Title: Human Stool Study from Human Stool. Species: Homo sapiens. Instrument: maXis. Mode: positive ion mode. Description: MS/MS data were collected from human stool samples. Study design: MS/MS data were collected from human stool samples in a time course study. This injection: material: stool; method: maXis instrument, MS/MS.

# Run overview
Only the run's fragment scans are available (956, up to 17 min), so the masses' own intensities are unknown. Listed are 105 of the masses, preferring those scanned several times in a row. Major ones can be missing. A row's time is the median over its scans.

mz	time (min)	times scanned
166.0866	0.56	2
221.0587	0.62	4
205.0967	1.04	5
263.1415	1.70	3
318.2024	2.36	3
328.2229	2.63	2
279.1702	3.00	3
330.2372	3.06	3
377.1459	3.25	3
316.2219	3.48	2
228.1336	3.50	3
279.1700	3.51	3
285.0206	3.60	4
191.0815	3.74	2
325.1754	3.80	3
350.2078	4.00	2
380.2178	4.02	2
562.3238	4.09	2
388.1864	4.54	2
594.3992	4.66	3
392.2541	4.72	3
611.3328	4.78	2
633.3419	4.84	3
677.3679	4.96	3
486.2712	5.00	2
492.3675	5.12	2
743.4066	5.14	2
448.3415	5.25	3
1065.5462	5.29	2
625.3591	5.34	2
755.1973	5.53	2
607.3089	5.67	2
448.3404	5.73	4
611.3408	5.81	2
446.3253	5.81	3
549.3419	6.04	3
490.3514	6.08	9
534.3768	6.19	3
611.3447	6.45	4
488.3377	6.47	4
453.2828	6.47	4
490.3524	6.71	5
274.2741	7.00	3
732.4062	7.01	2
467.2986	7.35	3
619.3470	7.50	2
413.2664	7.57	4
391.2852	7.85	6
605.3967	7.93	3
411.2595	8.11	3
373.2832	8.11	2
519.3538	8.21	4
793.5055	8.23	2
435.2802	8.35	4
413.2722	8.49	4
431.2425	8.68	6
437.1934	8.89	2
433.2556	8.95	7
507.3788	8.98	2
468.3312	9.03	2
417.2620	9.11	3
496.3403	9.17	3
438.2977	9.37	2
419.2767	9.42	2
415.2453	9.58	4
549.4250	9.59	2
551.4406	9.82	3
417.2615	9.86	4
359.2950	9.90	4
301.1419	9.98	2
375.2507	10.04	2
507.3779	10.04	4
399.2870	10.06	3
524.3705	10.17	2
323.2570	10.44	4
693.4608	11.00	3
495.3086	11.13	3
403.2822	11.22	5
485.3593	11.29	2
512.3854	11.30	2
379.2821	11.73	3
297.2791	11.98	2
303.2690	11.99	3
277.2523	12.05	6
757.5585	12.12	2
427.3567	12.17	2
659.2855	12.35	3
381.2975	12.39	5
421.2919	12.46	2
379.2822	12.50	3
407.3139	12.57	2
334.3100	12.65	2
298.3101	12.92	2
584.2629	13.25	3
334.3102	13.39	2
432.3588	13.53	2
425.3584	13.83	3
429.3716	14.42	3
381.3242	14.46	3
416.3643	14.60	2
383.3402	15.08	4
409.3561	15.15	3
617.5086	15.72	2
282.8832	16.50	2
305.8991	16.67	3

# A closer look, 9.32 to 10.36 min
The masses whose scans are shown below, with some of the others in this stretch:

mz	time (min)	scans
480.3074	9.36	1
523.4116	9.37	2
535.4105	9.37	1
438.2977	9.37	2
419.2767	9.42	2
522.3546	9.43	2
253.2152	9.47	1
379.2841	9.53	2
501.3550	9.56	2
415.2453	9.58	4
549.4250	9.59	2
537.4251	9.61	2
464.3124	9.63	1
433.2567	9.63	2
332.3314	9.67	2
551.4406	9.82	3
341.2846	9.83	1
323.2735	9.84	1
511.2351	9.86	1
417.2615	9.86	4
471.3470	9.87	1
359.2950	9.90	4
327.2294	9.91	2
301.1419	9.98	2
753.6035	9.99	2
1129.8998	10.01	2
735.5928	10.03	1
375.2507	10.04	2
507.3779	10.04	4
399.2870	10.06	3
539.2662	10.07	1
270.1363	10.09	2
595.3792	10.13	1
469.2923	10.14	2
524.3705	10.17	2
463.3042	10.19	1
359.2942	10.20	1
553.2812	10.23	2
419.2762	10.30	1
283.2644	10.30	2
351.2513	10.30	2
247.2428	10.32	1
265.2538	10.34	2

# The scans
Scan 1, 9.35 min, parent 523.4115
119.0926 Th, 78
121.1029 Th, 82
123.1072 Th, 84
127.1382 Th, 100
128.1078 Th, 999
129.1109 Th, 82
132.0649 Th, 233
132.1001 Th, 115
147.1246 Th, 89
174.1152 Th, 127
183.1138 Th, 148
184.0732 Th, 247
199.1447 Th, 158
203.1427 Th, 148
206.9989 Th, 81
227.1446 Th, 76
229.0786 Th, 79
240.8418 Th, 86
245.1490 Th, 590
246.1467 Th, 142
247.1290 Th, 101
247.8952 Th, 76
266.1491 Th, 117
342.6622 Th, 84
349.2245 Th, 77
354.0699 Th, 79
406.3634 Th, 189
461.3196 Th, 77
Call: By mass alone: 147.1246 C5H15N4O+, 132.0649 C5H10NO3+, 121.1029 C9H13+.

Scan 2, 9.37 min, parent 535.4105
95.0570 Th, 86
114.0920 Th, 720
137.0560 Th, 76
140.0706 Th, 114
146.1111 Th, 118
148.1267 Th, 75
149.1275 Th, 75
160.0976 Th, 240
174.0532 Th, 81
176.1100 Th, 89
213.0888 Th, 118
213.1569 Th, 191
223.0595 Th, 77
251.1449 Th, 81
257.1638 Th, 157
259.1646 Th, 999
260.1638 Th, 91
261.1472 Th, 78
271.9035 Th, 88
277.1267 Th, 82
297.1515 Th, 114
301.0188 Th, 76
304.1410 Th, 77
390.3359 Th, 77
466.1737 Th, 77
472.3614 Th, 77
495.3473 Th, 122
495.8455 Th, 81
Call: By mass alone: 149.1275 C6H17N2O2+.

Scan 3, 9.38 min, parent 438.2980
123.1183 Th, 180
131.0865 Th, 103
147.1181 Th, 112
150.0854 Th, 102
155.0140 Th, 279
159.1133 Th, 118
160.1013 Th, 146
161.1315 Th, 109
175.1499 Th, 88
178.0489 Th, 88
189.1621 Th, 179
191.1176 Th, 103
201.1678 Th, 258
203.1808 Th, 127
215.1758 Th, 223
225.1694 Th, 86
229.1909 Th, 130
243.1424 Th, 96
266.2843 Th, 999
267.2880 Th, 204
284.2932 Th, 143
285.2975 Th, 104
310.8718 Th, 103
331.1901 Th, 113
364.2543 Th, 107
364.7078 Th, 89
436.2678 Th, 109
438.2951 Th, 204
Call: A weak lead: LPE O-16:1, C21H44NO6P, [M+H]+. A better scan would help confirm this. Confidence 0.68.
Annotated peaks: 438.2951 C21H45NO6P+ precursor; 284.2932 C18H38NO+; 266.2843 C18H36N+; 203.1808 C15H23+; 189.1621 C14H21+; 175.1499 C13H19+; 161.1315 C12H17+; 147.1181 C11H15+; 131.0865 C10H11+; 123.1183 C9H15+

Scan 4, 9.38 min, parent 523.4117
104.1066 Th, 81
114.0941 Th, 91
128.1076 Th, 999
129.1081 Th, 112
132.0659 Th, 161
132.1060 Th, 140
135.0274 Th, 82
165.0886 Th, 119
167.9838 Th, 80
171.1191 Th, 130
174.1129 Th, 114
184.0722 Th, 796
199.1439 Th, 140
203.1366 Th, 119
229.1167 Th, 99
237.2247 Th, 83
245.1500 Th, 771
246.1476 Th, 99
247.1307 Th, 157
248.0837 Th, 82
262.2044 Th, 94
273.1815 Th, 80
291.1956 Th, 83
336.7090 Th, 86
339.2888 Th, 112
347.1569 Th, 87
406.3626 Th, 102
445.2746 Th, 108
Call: By mass alone: 104.1066 C5H14NO+.

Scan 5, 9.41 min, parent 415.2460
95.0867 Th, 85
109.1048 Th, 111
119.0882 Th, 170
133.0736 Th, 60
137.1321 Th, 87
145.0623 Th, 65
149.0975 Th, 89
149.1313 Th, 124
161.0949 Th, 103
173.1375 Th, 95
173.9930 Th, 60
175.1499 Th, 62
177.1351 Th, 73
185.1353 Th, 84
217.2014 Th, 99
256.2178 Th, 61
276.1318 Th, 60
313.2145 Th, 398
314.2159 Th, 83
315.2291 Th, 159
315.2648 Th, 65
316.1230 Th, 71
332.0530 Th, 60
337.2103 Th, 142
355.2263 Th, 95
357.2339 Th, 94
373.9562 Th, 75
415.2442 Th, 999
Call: Precursor loses C2H4O2 to 355.2263. By mass alone: 95.0867 C7H11+.

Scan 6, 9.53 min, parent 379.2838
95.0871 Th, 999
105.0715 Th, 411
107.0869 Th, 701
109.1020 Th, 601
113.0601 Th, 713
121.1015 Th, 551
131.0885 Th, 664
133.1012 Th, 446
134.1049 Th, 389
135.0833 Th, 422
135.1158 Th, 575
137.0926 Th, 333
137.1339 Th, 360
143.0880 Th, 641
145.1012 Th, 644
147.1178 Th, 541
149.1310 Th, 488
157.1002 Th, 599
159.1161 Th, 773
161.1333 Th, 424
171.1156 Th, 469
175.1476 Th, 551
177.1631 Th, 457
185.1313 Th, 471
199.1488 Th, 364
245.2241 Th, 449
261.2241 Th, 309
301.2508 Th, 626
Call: Ion C23H39O4+, likely [M+H]+ of C23H38O4; structure open. Confidence 0.75.
Annotated peaks: 301.2508 C21H33O+ (C2H6O3 lost); 261.2241 C18H29O+; 245.2241 C18H29+; 199.1488 C15H19+; 185.1313 C14H17+; 177.1631 C13H21+; 175.1476 C13H19+; 171.1156 C13H15+; 161.1333 C12H17+; 159.1161 C12H15+; 157.1002 C12H13+; 149.1310 C11H17+; 147.1178 C11H15+; 145.1012 C11H13+; 137.1339 C10H17+; 135.1158 C10H15+; 133.1012 C10H13+; 121.1015 C9H13+; 113.0601 C6H9O2+; 109.1020 C8H13+; 107.0869 C8H11+; 105.0715 C8H9+; 95.0871 C7H11+

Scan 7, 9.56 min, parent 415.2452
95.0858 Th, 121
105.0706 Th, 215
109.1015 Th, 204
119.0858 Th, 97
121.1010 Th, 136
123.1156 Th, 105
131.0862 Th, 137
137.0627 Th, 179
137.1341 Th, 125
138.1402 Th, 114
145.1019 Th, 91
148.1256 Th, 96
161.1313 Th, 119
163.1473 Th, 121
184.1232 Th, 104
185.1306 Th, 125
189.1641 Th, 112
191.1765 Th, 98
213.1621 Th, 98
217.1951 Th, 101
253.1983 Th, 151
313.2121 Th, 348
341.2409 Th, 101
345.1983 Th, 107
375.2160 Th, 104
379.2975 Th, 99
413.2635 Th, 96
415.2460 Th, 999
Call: By mass alone: 137.1341 C10H17+, 105.0706 C8H9+.

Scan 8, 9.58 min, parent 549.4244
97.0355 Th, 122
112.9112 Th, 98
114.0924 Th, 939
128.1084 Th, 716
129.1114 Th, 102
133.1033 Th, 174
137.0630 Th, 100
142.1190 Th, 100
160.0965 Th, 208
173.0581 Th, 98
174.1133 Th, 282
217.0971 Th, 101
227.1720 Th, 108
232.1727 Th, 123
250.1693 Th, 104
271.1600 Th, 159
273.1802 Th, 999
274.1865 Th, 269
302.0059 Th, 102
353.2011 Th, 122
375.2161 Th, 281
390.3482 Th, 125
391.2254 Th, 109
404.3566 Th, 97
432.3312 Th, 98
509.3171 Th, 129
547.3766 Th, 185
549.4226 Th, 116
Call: Candidate ion formulas, none certain: C32H57N2O5+ 0.19.

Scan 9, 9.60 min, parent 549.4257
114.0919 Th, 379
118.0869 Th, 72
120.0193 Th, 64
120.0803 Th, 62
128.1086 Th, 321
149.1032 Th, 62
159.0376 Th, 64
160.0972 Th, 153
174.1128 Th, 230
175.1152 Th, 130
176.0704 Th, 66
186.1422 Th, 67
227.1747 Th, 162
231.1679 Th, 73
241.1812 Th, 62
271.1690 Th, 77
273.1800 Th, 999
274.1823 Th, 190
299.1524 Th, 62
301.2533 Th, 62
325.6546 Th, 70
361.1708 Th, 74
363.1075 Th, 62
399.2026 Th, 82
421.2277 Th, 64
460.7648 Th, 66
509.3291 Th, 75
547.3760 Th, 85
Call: By mass alone: 118.0869 C5H12NO2+.

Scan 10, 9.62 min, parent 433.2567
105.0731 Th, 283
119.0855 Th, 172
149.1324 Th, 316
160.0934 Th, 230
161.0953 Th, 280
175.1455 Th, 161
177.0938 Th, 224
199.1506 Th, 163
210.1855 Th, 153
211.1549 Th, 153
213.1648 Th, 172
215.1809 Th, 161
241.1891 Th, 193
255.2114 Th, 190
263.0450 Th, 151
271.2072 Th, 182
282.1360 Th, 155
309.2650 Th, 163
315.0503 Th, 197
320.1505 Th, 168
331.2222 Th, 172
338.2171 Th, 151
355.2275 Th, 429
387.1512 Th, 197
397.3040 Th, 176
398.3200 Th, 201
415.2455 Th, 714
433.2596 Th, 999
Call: Tentative composition C25H37O6+. Much of the strong signal is not assigned to this ion.

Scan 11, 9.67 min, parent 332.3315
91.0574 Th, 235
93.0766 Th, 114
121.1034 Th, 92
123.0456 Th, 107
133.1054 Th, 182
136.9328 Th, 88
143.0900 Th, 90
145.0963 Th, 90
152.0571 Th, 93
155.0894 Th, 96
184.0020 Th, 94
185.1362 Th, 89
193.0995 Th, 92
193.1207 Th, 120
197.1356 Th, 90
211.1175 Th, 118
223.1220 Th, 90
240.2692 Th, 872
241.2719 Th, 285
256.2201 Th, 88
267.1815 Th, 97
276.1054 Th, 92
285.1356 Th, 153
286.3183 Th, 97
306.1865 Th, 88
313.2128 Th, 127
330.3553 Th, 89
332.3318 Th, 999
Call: [M]+ of C23H42N; a weak lead is Benzyl-dimethyl-tetradecylammonium, CCCCCCCCCCCCCC[N+](C)(C)Cc1ccccc1 or something close to it.

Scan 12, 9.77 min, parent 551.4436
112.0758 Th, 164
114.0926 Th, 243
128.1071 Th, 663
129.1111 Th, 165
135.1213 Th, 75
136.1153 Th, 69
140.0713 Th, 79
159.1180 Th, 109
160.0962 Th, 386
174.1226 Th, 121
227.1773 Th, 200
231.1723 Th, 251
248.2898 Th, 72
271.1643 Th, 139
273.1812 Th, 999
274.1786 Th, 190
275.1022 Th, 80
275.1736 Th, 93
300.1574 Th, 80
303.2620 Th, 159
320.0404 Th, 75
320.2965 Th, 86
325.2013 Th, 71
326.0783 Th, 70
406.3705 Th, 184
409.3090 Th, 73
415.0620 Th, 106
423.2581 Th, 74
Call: Candidate ion formulas, none certain: C32H59N2O5+ 0.11.

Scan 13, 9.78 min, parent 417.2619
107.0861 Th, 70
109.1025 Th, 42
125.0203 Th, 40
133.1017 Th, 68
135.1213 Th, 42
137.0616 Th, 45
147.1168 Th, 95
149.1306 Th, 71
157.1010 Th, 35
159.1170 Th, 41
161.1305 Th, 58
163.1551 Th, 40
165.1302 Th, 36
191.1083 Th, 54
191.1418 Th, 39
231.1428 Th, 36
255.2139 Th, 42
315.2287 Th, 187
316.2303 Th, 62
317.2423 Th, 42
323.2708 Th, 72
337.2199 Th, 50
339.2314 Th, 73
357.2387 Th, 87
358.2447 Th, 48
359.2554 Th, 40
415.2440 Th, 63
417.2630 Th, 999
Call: Tentative composition C23H38NaO5+. A better scan would help confirm this. Confidence 0.74.
Annotated peaks: 417.2630 C23H38NaO5+ precursor; 357.2387 C21H34NaO3+ (C2H4O2 lost); 317.2423 C19H34NaO2+; 315.2287 C19H32NaO2+; 255.2139 C19H27+; 191.1083 C12H15O2+; 159.1170 C12H15+; 147.1168 C11H15+; 137.0616 C8H9O2+; 133.1017 C10H13+; 125.0203 C4H6NaO3+; 109.1025 C8H13+; 107.0861 C8H11+

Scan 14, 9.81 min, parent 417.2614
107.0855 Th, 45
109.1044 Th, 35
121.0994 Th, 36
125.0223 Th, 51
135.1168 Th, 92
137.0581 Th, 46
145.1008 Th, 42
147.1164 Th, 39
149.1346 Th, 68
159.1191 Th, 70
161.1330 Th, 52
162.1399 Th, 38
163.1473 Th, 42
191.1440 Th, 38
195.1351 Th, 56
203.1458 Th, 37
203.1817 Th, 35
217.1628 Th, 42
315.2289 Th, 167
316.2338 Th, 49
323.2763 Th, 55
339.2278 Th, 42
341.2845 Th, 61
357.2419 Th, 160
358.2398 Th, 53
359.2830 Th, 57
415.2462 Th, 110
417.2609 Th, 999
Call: Tentative composition C23H38NaO5+. A better scan would help confirm this. Confidence 0.76.
Annotated peaks: 417.2609 C23H38NaO5+ precursor; 357.2419 C21H34NaO3+ (C2H4O2 lost); 339.2278 C21H32NaO2+ (C2H6O3 lost); 203.1817 C15H23+; 203.1458 C14H19O+; 195.1351 C10H20NaO2+; 191.1440 C13H19O+; 161.1330 C12H17+; 159.1191 C12H15+; 149.1346 C11H17+; 135.1168 C10H15+; 107.0855 C8H11+

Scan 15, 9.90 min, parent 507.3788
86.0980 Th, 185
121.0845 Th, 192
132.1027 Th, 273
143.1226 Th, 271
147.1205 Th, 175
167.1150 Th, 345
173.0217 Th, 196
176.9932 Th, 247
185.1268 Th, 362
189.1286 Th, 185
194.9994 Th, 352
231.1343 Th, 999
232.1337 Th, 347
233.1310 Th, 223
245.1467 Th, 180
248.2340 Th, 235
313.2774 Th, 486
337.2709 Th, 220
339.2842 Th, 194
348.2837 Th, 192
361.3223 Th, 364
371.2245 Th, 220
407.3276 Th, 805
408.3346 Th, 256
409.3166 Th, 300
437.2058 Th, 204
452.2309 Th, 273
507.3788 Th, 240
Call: Precursor loses C6H10O4 to 361.3223. By mass alone: 121.0845 C5H13O3+, 86.0980 C5H12N+. Often a marker: 86.0980 (leucine or isoleucine immonium); isomers are possible.

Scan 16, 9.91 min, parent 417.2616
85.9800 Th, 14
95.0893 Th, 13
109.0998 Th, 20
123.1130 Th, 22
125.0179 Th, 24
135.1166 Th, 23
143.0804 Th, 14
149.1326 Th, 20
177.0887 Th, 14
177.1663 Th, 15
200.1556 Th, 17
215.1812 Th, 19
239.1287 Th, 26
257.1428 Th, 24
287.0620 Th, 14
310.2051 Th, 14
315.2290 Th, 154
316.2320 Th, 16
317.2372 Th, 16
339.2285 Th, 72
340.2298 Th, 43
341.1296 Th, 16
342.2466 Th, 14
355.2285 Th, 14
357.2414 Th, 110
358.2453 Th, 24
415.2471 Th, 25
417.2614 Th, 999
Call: Tentative composition C23H38NaO5+. Confidence 0.55.
Annotated peaks: 417.2614 C23H38NaO5+ precursor; 357.2414 C21H34NaO3+ (C2H4O2 lost); 339.2285 C21H32NaO2+ (C2H6O3 lost); 215.1812 C16H23+; 177.1663 C13H21+; 177.0887 C9H14NaO2+; 149.1326 C11H17+

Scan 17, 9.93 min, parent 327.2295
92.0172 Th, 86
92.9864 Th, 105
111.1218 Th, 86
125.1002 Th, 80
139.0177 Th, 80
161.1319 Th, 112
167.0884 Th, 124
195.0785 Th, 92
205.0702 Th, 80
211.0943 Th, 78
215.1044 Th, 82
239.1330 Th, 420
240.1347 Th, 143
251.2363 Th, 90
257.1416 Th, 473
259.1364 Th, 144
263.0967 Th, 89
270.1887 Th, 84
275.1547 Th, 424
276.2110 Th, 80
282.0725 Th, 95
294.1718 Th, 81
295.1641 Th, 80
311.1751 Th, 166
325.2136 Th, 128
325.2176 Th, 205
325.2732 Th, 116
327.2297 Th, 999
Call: Tentative composition C22H31O2+. A better scan would help confirm this. Much of the strong signal is not assigned to this ion.

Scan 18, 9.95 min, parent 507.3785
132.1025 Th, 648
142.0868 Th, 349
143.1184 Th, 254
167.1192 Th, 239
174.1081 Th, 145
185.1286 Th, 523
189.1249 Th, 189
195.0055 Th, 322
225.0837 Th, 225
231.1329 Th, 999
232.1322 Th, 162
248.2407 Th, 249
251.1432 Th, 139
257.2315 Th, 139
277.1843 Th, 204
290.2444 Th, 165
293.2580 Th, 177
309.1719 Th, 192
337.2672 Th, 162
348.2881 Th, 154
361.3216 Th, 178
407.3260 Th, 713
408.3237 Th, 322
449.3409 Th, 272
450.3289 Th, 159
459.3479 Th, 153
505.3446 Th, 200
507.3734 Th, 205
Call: Precursor loses C6H10O4 to 361.3216. Candidate ion formulas, none certain: C29H51N2O5+ 0.26.

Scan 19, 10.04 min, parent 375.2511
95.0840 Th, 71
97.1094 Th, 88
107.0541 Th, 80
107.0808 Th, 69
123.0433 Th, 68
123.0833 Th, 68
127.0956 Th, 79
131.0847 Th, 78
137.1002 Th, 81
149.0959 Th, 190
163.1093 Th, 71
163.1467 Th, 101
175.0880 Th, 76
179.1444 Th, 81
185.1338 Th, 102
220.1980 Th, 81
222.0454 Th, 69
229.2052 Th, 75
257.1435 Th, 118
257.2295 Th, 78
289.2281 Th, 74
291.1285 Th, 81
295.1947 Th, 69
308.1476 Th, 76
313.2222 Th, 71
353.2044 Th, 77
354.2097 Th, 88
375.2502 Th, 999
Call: Tentative composition C23H35O4+. A better scan would help confirm this.

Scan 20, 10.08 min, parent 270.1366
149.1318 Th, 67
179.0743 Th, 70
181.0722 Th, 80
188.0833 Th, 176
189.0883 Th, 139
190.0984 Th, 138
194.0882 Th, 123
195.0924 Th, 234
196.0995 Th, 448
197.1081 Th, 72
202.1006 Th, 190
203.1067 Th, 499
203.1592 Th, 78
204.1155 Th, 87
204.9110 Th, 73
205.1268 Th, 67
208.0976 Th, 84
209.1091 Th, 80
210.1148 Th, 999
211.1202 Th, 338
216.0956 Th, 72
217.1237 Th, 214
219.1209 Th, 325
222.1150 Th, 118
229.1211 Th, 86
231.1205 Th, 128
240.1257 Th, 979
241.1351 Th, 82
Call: Precursor loses CH2O to 240.1257, C2H4O2 to 210.1148. Candidate ion formulas, none certain: C13H20NO5+ 0.08.

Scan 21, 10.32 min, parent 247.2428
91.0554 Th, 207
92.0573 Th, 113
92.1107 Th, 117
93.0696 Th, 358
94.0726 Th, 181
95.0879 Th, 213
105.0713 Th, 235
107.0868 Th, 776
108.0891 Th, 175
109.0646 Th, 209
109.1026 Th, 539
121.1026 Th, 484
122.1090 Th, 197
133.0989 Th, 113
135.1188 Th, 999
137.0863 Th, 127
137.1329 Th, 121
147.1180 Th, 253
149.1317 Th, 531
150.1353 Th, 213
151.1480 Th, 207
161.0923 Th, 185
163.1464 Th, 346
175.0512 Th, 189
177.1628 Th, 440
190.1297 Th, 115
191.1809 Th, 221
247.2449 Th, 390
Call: The ion is C18H31+. Confidence 1.00.
Annotated peaks: 247.2449 C18H31+ precursor; 191.1809 C14H23+ (C4H8 lost); 177.1628 C13H21+ (C5H10 lost); 151.1480 C11H19+ (C7H12 lost); 149.1317 C11H17+ (C7H14 lost); 147.1180 C11H15+; 137.1329 C10H17+; 135.1188 C10H15+; 121.1026 C9H13+; 109.1026 C8H13+; 107.0868 C8H11+; 105.0713 C8H9+; 93.0696 C7H9+; 91.0554 C7H7+

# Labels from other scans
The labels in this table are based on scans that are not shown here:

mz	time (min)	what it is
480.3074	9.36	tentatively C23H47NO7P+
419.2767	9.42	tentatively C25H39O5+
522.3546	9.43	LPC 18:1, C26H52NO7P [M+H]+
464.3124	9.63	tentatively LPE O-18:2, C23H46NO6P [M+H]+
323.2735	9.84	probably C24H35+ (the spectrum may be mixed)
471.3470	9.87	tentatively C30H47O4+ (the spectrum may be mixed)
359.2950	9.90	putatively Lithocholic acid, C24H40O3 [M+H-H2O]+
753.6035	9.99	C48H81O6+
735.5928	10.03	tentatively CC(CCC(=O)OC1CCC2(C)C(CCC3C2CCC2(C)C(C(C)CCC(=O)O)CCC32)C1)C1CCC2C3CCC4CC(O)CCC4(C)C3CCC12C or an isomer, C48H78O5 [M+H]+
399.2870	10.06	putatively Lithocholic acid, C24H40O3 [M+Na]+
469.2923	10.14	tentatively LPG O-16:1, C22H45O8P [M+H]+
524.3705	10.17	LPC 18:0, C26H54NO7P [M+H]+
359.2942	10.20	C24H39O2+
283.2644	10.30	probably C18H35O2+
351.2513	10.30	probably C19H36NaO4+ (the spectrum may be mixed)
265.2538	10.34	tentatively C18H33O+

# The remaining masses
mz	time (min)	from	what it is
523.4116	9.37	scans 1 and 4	unknown
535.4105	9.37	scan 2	unknown
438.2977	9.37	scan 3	tentatively LPE O-16:1, C21H44NO6P [M+H]+
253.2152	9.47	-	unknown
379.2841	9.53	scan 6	probably C23H38O4 [M+H]+
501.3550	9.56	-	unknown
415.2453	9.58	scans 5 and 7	unknown
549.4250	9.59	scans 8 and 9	unknown
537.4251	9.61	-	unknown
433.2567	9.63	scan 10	tentatively C25H37O6+ (the spectrum may be mixed)
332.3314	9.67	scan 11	tentatively Benzyl-dimethyl-tetradecylammonium or an isomer, C23H42N [M]+, usually a lab contaminant
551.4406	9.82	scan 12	unknown
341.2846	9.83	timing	probably [M+H-2H2O]+ of the molecule that gives 359.2950 (putatively Lithocholic acid)
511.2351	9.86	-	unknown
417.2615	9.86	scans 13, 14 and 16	tentatively C23H38NaO5+
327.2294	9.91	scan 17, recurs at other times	tentatively C22H31O2+ (the spectrum may be mixed) (perhaps background, or a peak's tail)
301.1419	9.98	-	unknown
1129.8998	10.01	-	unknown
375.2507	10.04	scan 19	tentatively C23H35O4+
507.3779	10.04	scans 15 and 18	unknown
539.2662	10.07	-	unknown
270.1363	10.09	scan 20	unknown
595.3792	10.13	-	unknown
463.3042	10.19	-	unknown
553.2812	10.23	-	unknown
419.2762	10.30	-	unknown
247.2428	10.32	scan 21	C18H31+

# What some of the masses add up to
- At 9.90 min, 2 masses probably come from one molecule, putatively Lithocholic acid (C24H40O3): 359.2950 [M+H-H2O]+ and 341.2846 [M+H-2H2O]+.